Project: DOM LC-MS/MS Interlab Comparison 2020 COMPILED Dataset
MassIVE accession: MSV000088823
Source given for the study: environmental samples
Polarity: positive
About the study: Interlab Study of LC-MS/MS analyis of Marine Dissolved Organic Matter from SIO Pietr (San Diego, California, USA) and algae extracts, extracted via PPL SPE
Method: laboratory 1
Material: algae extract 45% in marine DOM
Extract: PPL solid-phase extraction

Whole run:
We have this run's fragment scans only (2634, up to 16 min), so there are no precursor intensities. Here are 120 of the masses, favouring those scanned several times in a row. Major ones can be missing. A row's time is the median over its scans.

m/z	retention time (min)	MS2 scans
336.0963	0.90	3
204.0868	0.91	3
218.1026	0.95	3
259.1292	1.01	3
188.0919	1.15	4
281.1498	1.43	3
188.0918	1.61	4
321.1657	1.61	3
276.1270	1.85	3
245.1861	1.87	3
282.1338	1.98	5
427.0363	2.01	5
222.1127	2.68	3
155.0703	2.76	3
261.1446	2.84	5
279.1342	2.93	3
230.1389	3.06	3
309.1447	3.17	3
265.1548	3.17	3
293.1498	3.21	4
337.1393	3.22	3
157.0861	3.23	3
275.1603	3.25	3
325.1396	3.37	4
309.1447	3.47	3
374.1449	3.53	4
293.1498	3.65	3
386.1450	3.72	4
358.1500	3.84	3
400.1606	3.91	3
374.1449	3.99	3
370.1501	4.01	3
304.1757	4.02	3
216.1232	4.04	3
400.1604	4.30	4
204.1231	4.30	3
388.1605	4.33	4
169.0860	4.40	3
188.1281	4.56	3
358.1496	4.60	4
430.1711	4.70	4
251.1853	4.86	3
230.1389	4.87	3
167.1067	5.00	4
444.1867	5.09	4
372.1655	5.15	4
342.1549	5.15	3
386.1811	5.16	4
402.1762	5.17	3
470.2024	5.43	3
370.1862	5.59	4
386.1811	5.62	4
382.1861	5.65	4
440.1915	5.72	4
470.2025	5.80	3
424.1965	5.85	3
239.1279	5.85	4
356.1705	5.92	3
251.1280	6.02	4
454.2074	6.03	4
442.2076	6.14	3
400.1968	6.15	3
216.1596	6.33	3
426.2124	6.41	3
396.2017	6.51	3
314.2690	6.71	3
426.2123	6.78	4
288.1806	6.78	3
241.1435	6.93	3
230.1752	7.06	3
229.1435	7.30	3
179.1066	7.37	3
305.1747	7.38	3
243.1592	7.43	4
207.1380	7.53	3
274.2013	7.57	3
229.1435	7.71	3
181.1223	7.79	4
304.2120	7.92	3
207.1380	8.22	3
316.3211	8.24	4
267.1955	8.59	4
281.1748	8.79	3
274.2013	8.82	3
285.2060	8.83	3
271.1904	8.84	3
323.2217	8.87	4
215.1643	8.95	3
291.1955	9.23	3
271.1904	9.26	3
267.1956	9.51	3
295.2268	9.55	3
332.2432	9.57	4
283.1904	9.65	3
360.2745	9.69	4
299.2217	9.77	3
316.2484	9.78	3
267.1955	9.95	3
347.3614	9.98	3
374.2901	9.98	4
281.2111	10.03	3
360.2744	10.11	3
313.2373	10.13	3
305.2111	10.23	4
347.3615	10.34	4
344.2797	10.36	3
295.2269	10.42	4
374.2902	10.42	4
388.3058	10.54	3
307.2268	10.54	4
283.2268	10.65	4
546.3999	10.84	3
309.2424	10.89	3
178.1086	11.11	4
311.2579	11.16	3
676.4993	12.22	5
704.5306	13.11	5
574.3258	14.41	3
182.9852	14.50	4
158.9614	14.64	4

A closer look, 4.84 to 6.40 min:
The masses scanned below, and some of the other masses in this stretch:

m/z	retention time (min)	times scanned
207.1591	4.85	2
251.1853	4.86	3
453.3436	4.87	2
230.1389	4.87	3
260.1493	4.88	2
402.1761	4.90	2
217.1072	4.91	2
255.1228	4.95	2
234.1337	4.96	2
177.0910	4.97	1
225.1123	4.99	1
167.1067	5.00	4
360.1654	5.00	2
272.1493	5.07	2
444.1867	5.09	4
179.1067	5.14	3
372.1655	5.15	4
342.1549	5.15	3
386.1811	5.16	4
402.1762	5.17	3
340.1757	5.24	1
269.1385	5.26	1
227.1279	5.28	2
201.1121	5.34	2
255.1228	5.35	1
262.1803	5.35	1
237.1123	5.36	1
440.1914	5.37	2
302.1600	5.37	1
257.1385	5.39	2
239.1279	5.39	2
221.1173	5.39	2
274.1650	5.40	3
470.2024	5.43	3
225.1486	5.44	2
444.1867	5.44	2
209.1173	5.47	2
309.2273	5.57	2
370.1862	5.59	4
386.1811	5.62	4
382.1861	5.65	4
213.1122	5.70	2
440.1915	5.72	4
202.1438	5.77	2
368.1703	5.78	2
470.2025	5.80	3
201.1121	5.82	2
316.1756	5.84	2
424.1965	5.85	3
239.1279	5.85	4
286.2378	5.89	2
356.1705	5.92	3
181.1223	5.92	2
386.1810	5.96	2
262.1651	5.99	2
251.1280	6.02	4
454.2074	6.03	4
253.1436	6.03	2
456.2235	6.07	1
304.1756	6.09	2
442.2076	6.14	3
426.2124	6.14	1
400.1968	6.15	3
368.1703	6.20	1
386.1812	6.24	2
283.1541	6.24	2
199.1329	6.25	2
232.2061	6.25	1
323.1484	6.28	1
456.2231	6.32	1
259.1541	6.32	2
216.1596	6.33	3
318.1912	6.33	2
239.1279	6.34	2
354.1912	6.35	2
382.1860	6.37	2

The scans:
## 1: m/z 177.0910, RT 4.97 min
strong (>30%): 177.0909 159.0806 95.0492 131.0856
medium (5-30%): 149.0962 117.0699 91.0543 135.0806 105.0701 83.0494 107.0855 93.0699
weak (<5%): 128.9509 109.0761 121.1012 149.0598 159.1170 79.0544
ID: The ion is C11H13O2+. Estimated probability 1.00.
Peak formulas, by exact mass: 79.0544 = C6H7+; 83.0494 = C5H7O+; 91.0543 = C7H7+; 93.0699 = C7H9+; 95.0492 = C6H7O+; 105.0701 = C8H9+; 107.0855 = C8H11+; 117.0699 = C9H9+; 131.0856 = C10H11+; 135.0806 = C9H11O+; 149.0598 = C9H9O2+; 149.0962 = C10H13O+; 159.0806 = C11H11O+; 177.0909 = precursor

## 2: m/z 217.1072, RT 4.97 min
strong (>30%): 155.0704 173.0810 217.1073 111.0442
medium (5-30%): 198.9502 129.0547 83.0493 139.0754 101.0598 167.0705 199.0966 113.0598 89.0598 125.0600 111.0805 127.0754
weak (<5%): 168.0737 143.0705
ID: The ion is C10H17O5+. Estimated probability 0.99.
Peak formulas, by exact mass: 83.0493 = C5H7O+; 89.0598 = C4H9O2+; 101.0598 = C5H9O2+; 111.0442 = C6H7O2+; 111.0805 = C7H11O+; 113.0598 = C6H9O2+; 125.0600 = C7H9O2+; 127.0754 = C7H11O2+; 129.0547 = C6H9O3+; 139.0754 = C8H11O2+; 143.0705 = C7H11O3+; 155.0704 = C8H11O3+; 167.0705 = C9H11O3+; 173.0810 = C8H13O4+; 199.0966 = C10H15O4+; 217.1073 = precursor

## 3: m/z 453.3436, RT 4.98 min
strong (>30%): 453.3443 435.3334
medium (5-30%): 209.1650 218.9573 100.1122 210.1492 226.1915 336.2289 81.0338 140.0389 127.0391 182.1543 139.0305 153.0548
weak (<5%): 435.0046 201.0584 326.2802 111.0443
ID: The ion is C24H45N4O4+. Estimated probability 0.96.
Peak formulas, by exact mass: 81.0338 = C5H5O+; 100.1122 = C6H14N+; 111.0443 = C6H7O2+; 127.0391 = C6H7O3+; 153.0548 = C8H9O3+; 182.1543 = C11H20NO+; 209.1650 = C12H21N2O+; 210.1492 = C12H20NO2+; 226.1915 = C12H24N3O+; 326.2802 = C18H36N3O2+; 336.2289 = C18H30N3O3+; 435.3334 = C24H43N4O3+; 453.3443 = precursor

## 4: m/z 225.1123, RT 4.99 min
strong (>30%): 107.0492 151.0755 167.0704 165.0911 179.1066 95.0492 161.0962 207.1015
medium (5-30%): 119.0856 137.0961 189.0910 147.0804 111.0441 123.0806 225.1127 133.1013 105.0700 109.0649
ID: The ion is C12H17O4+. Estimated probability 1.00.
Peak formulas, by exact mass: 95.0492 = C6H7O+; 105.0700 = C8H9+; 107.0492 = C7H7O+; 109.0649 = C7H9O+; 111.0441 = C6H7O2+; 119.0856 = C9H11+; 123.0806 = C8H11O+; 133.1013 = C10H13+; 137.0961 = C9H13O+; 147.0804 = C10H11O+; 151.0755 = C9H11O2+; 161.0962 = C11H13O+; 165.0911 = C10H13O2+; 167.0704 = C9H11O3+; 179.1066 = C11H15O2+; 189.0910 = C12H13O2+; 207.1015 = C12H15O3+; 225.1127 = precursor

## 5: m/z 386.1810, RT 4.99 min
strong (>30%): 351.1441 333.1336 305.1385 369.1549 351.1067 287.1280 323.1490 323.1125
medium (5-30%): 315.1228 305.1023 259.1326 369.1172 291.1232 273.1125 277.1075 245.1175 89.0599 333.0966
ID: Ion C18H28NO8+, likely [M+NH4]+ of C18H24O8; structure open. Estimated probability 0.97.
Peak formulas, by exact mass: 89.0599 = C4H9O2+; 245.1175 = C15H17O3+; 259.1326 = C16H19O3+; 273.1125 = C16H17O4+; 277.1075 = C15H17O5+; 287.1280 = C17H19O4+; 291.1232 = C16H19O5+; 305.1023 = C16H17O6+; 305.1385 = C17H21O5+; 315.1228 = C18H19O5+; 323.1125 = C16H19O7+; 323.1490 = C17H23O6+; 333.1336 = C18H21O6+; 351.1441 = C18H23O7+; 369.1549 = C18H25O8+

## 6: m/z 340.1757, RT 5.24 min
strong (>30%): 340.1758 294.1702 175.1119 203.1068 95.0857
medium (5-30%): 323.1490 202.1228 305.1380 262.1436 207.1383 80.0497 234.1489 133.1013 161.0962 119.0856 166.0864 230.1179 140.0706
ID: The ion is C17H26NO6+. Estimated probability 1.00.
Peak formulas, by exact mass: 80.0497 = C5H6N+; 95.0857 = C7H11+; 119.0856 = C9H11+; 133.1013 = C10H13+; 140.0706 = C7H10NO2+; 161.0962 = C11H13O+; 166.0864 = C9H12NO2+; 175.1119 = C12H15O+; 202.1228 = C13H16NO+; 203.1068 = C13H15O2+; 207.1383 = C13H19O2+; 230.1179 = C14H16NO2+; 234.1489 = C14H20NO2+; 262.1436 = C15H20NO3+; 294.1702 = C16H24NO4+; 305.1380 = C17H21O5+; 323.1490 = C17H23O6+; 340.1758 = precursor

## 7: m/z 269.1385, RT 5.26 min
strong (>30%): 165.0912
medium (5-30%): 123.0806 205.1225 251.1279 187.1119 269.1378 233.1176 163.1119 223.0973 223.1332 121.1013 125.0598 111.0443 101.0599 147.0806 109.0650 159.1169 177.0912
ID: The ion is C14H21O5+. Estimated probability 1.00.
Peak formulas, by exact mass: 101.0599 = C5H9O2+; 109.0650 = C7H9O+; 111.0443 = C6H7O2+; 123.0806 = C8H11O+; 125.0598 = C7H9O2+; 147.0806 = C10H11O+; 159.1169 = C12H15+; 163.1119 = C11H15O+; 165.0912 = C10H13O2+; 177.0912 = C11H13O2+; 187.1119 = C13H15O+; 205.1225 = C13H17O2+; 223.0973 = C12H15O4+; 223.1332 = C13H19O3+; 233.1176 = C14H17O3+; 251.1279 = C14H19O4+; 269.1378 = precursor

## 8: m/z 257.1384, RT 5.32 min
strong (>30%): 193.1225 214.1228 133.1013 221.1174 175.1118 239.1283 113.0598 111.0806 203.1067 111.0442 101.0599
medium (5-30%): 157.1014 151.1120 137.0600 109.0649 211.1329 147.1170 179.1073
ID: The ion is C13H21O5+. Estimated probability 1.00.
Peak formulas, by exact mass: 101.0599 = C5H9O2+; 109.0649 = C7H9O+; 111.0442 = C6H7O2+; 111.0806 = C7H11O+; 113.0598 = C6H9O2+; 133.1013 = C10H13+; 137.0600 = C8H9O2+; 147.1170 = C11H15+; 151.1120 = C10H15O+; 157.1014 = C12H13+; 175.1118 = C12H15O+; 179.1073 = C11H15O2+; 193.1225 = C12H17O2+; 203.1067 = C13H15O2+; 211.1329 = C12H19O3+; 221.1174 = C13H17O3+; 239.1283 = C13H19O4+

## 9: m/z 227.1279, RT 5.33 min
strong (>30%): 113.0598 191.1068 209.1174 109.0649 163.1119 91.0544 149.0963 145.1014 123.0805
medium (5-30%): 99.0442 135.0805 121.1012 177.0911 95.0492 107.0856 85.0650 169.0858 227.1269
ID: The ion is C12H19O4+. Estimated probability 1.00.
Peak formulas, by exact mass: 85.0650 = C5H9O+; 91.0544 = C7H7+; 95.0492 = C6H7O+; 99.0442 = C5H7O2+; 107.0856 = C8H11+; 109.0649 = C7H9O+; 113.0598 = C6H9O2+; 123.0805 = C8H11O+; 135.0805 = C9H11O+; 145.1014 = C11H13+; 149.0963 = C10H13O+; 163.1119 = C11H15O+; 169.0858 = C9H13O3+; 177.0911 = C11H13O2+; 191.1068 = C12H15O2+; 209.1174 = C12H17O3+; 227.1269 = precursor

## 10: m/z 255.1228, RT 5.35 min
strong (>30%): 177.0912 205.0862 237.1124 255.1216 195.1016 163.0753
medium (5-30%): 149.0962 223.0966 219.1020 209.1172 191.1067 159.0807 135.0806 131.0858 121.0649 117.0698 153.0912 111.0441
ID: Ion C13H19O5+, likely [M+H]+ of C13H18O5; structure open. Estimated probability 0.87.
Peak formulas, by exact mass: 111.0441 = C6H7O2+; 117.0698 = C9H9+; 121.0649 = C8H9O+; 131.0858 = C10H11+; 135.0806 = C9H11O+; 149.0962 = C10H13O+; 153.0912 = C9H13O2+; 159.0807 = C11H11O+; 163.0753 = C10H11O2+; 177.0912 = C11H13O2+; 191.1067 = C12H15O2+; 195.1016 = C11H15O3+; 205.0862 = C12H13O3+; 209.1172 = C12H17O3+; 219.1020 = C13H15O3+; 223.0966 = C12H15O4+; 237.1124 = C13H17O4+; 255.1216 = precursor

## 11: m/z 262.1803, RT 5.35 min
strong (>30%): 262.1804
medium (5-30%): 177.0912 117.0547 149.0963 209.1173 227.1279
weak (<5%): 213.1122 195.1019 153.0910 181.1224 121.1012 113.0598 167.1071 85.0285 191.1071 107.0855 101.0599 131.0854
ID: The ion is C16H24NO2+. Estimated probability 0.99.
Peak formulas, by exact mass: 85.0285 = C4H5O2+; 101.0599 = C5H9O2+; 107.0855 = C8H11+; 113.0598 = C6H9O2+; 131.0854 = C10H11+; 149.0963 = C10H13O+; 153.0910 = C9H13O2+; 167.1071 = C10H15O2+; 177.0912 = C11H13O2+; 181.1224 = C11H17O2+; 191.1071 = C12H15O2+; 262.1804 = precursor

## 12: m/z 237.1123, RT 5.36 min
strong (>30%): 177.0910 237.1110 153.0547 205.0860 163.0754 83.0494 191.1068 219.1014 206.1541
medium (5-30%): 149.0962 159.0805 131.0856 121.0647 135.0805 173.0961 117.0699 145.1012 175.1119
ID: Comes out with scan 10, and together they fit one molecule, C13H18O5, as [M+H]+ there and [M+H-H2O]+ here. The ion is then C13H17O4+.
Peak formulas, by exact mass: 83.0494 = C5H7O+; 117.0699 = C9H9+; 121.0647 = C8H9O+; 131.0856 = C10H11+; 135.0805 = C9H11O+; 145.1012 = C11H13+; 149.0962 = C10H13O+; 153.0547 = C8H9O3+; 159.0805 = C11H11O+; 163.0754 = C10H11O2+; 173.0961 = C12H13O+; 175.1119 = C12H15O+; 177.0910 = C11H13O2+; 191.1068 = C12H15O2+; 205.0860 = C12H13O3+; 219.1014 = C13H15O3+; 237.1110 = precursor

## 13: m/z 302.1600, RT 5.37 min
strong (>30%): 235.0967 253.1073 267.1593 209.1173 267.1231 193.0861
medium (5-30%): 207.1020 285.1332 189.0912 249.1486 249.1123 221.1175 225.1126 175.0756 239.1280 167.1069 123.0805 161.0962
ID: Ion C14H24NO6+, likely [M+NH4]+ of C14H20O6; structure open. Estimated probability 0.99.
Peak formulas, by exact mass: 123.0805 = C8H11O+; 161.0962 = C11H13O+; 167.1069 = C10H15O2+; 175.0756 = C11H11O2+; 189.0912 = C12H13O2+; 193.0861 = C11H13O3+; 207.1020 = C12H15O3+; 209.1173 = C12H17O3+; 221.1175 = C13H17O3+; 225.1126 = C12H17O4+; 235.0967 = C13H15O4+; 239.1280 = C13H19O4+; 249.1123 = C14H17O4+; 253.1073 = C13H17O5+; 267.1231 = C14H19O5+; 285.1332 = C14H21O6+

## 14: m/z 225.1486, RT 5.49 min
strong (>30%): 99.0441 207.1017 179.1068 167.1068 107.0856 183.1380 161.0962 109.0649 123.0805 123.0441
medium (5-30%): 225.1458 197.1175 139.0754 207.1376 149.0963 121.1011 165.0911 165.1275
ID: Ion C13H21O3+, likely [M+H]+ of C13H20O3; structure open. Estimated probability 0.87.
Peak formulas, by exact mass: 99.0441 = C5H7O2+; 107.0856 = C8H11+; 109.0649 = C7H9O+; 123.0441 = C7H7O2+; 123.0805 = C8H11O+; 139.0754 = C8H11O2+; 149.0963 = C10H13O+; 161.0962 = C11H13O+; 165.0911 = C10H13O2+; 165.1275 = C11H17O+; 167.1068 = C10H15O2+; 179.1068 = C11H15O2+; 183.1380 = C11H19O2+; 197.1175 = C11H17O3+; 207.1376 = C13H19O2+

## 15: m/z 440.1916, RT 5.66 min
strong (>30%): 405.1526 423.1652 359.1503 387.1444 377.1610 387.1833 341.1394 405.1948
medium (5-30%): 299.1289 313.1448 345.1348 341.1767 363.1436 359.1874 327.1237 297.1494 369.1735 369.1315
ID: Ion C21H30NO9+, likely [M+NH4]+ of C21H26O9; structure open.

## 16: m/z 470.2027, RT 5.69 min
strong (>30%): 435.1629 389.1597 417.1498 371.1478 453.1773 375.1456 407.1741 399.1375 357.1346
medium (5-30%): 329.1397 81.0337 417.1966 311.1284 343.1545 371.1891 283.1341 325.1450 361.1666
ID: Ion C22H32NO10+, likely [M+NH4]+ of C22H28O10; structure open.

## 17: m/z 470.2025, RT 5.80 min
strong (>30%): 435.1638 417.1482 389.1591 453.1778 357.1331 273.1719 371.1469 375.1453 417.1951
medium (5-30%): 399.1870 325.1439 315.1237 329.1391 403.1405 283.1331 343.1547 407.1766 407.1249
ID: The ion is C22H32NO10+. Estimated probability 0.99.
Peak formulas, by exact mass: 273.1719 = C17H23NO2+•; 325.1439 = C20H21O4+; 329.1391 = C19H21O5+; 343.1547 = C20H23O5+; 357.1331 = C20H21O6+; 375.1453 = C20H23O7+; 389.1591 = C21H25O7+

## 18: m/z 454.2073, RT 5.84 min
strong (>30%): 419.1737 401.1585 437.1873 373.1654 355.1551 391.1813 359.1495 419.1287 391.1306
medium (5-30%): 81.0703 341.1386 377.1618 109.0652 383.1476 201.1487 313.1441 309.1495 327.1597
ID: Ion C22H32NO9+, likely [M+NH4]+ of C22H28O9; structure open. Estimated probability 0.93.
Peak formulas, by exact mass: 81.0703 = C6H9+; 109.0652 = C7H9O+; 201.1487 = C11H21O3+; 309.1495 = C20H21O3+; 313.1441 = C19H21O4+; 327.1597 = C20H23O4+; 341.1386 = C20H21O5+; 355.1551 = C21H23O5+; 359.1495 = C20H23O6+; 373.1654 = C21H25O6+

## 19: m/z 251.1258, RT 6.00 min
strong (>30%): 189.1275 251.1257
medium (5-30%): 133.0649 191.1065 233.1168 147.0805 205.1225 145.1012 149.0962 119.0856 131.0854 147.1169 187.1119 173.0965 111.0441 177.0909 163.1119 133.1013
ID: The ion is C12H20NaO4+. Another ion of the same compound would help confirm this.

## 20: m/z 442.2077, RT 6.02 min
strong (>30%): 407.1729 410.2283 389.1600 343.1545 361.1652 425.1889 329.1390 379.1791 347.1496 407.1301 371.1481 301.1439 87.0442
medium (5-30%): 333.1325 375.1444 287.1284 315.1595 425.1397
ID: Ion C21H32NO9+, likely [M+NH4]+ of C21H28O9; structure open. Estimated probability 0.95.
Peak formulas, by exact mass: 87.0442 = C4H7O2+; 301.1439 = C18H21O4+; 315.1595 = C19H23O4+; 329.1390 = C19H21O5+; 343.1545 = C20H23O5+; 347.1496 = C19H23O6+; 361.1652 = C20H25O6+; 371.1481 = C21H23O6+; 375.1444 = C20H23O7+; 389.1600 = C21H25O7+

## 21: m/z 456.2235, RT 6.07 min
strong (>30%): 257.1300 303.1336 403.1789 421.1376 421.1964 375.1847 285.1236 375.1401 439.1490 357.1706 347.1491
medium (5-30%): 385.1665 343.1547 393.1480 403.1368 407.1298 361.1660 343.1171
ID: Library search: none. No formula scored well.

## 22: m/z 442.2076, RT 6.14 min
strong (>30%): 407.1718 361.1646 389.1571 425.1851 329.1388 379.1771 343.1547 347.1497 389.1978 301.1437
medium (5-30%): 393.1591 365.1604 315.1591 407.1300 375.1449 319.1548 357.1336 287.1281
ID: Ion C21H32NO9+, likely [M+NH4]+ of C21H28O9; structure open. Estimated probability 0.95.
Peak formulas, by exact mass: 301.1437 = C18H21O4+; 315.1591 = C19H23O4+; 319.1548 = C18H23O5+; 329.1388 = C19H21O5+; 343.1547 = C20H23O5+; 347.1497 = C19H23O6+; 357.1336 = C20H21O6+; 361.1646 = C20H25O6+; 365.1604 = C19H25O7+; 375.1449 = C20H23O7+

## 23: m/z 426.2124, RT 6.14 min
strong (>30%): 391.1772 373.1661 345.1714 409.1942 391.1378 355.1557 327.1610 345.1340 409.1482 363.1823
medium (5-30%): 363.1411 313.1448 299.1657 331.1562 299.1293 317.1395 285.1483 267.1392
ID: Ion C21H32NO8+, likely [M+NH4]+ of C21H28O8; structure open.

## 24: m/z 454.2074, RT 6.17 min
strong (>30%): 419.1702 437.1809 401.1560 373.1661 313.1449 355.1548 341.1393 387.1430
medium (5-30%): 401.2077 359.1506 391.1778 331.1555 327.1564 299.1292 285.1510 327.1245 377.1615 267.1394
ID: The ion is C22H32NO9+.

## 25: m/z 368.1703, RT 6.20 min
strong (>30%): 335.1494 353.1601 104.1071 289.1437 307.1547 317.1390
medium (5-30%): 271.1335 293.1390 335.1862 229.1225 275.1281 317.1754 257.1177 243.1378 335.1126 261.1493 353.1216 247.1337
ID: Ion formula probably C18H26NO7+. Estimated probability 0.77.
Peak formulas, by exact mass: 229.1225 = C15H17O2+; 243.1378 = C16H19O2+; 247.1337 = C15H19O3+; 257.1177 = C16H17O3+; 261.1493 = C16H21O3+; 271.1335 = C17H19O3+; 275.1281 = C16H19O4+; 289.1437 = C17H21O4+; 293.1390 = C16H21O5+; 307.1547 = C17H23O5+

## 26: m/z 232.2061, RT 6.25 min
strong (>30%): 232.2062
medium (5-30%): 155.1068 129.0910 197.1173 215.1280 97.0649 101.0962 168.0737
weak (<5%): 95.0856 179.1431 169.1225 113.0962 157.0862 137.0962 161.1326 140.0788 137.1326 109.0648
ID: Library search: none. No formula scored well. Fragments with one fitting formula: 161.1326 C12H17+, 137.1326 C10H17+, 95.0856 C7H11+.

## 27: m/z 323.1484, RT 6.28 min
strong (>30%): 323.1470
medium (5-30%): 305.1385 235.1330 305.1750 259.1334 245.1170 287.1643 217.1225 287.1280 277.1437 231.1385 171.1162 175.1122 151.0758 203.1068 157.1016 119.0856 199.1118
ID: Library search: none. No formula scored well. Precursor loses H2O to 305.1385, 2 H2O to 287.1280, CH2O2 to 277.1437, CH2O2 + H2O to 259.1334. Fragments with one fitting formula: 157.1016 C12H13+, 151.0758 C9H11O2+, 119.0856 C9H11+.

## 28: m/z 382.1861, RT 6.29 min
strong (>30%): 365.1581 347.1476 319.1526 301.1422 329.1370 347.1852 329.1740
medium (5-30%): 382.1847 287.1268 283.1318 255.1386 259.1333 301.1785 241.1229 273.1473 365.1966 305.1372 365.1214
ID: Ion C19H28NO7+, likely [M+NH4]+ of C19H24O7; structure open.

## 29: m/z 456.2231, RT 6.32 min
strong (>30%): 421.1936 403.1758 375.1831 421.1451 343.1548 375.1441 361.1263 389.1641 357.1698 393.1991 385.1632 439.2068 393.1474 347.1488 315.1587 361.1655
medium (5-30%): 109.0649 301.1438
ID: The ion is C22H34NO9+. Estimated probability 0.98.
Peak formulas, by exact mass: 109.0649 = C7H9O+; 315.1587 = C19H23O4+; 343.1548 = C20H23O5+; 347.1488 = C19H23O6+; 357.1698 = C21H25O5+; 361.1655 = C20H25O6+; 375.1441 = C20H23O7+; 403.1758 = C22H27O7+

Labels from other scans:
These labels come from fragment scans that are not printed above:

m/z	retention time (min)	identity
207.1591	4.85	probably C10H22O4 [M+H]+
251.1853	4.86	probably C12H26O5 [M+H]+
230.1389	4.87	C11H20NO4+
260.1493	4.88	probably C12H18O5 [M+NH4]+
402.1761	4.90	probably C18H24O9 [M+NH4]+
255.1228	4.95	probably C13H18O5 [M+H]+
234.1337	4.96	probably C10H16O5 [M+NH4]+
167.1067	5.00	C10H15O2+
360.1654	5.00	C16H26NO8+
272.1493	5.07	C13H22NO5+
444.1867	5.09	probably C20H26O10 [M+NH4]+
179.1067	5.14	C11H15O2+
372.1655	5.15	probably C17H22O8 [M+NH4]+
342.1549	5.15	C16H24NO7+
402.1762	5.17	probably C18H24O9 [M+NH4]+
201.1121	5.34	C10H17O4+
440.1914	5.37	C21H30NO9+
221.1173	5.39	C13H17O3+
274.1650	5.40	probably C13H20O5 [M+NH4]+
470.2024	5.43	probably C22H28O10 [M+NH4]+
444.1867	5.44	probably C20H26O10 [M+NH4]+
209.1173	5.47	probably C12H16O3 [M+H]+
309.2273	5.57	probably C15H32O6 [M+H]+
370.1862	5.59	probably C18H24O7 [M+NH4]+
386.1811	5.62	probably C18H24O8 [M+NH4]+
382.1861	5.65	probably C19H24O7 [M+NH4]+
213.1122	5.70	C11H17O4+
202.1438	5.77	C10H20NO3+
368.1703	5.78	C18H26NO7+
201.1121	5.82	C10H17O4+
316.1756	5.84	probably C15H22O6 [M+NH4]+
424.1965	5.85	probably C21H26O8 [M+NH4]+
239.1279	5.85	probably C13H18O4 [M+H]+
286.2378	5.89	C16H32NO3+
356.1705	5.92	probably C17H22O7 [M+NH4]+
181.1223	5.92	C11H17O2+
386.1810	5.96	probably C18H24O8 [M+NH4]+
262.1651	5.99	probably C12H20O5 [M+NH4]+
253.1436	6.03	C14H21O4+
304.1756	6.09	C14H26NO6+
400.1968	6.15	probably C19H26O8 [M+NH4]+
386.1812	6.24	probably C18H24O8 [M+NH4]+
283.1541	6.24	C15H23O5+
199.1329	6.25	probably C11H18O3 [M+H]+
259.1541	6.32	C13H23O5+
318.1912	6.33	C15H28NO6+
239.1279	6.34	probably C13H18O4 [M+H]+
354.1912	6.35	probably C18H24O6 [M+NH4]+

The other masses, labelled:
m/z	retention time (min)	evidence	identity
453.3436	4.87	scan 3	C24H45N4O4+
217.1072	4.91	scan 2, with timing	probably [M+H]+ of the molecule that gives 234.1337 (C10H16O5)
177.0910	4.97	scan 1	C11H13O2+
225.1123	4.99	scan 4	C12H17O4+
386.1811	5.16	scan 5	probably C18H24O8 [M+NH4]+
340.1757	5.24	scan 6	C17H26NO6+
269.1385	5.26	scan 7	C14H21O5+
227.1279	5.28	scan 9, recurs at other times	C12H19O4+ (perhaps background, or a peak's tail)
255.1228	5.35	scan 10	probably C13H18O5 [M+H]+
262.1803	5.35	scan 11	C16H24NO2+
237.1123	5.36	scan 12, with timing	probably [M+H-H2O]+ of the molecule that gives 255.1228 (C13H18O5)
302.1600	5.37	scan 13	probably C14H20O6 [M+NH4]+
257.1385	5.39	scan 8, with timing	probably [M+H]+ of the molecule that gives 274.1650 (C13H20O5)
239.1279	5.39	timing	probably [M+H-H2O]+ of the molecule that gives 274.1650 (C13H20O5)
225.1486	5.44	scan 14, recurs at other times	probably C13H20O3 [M+H]+ (perhaps background, or a peak's tail)
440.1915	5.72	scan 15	probably C21H26O9 [M+NH4]+
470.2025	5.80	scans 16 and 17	probably C22H28O10 [M+NH4]+
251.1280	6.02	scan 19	probably C12H20NaO4+
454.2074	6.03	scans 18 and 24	probably C22H28O9 [M+NH4]+
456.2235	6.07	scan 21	unlabelled
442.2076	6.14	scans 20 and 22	probably C21H28O9 [M+NH4]+
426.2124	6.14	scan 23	probably C21H28O8 [M+NH4]+
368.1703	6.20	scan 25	tentatively C18H26NO7+
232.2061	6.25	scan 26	unlabelled
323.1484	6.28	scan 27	unlabelled
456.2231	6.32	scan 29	C22H34NO9+
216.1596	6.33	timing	probably [M+NH4]+ of the molecule that gives 199.1329 (C11H18O3)
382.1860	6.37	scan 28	probably C19H24O7 [M+NH4]+

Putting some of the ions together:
- At 4.96 min, 2 masses probably come from one molecule, C10H16O5: 234.1337 [M+NH4]+ and 217.1072 [M+H]+.
- At 5.35 min, 2 masses probably come from one molecule, C13H18O5: 255.1228 [M+H]+ and 237.1123 [M+H-H2O]+.
- At 5.40 min, 3 masses probably come from one molecule, C13H20O5: 274.1650 [M+NH4]+, 257.1385 [M+H]+ and 239.1279 [M+H-H2O]+.
- At 6.25 min, 2 masses probably come from one molecule, C11H18O3: 199.1329 [M+H]+ and 216.1596 [M+NH4]+.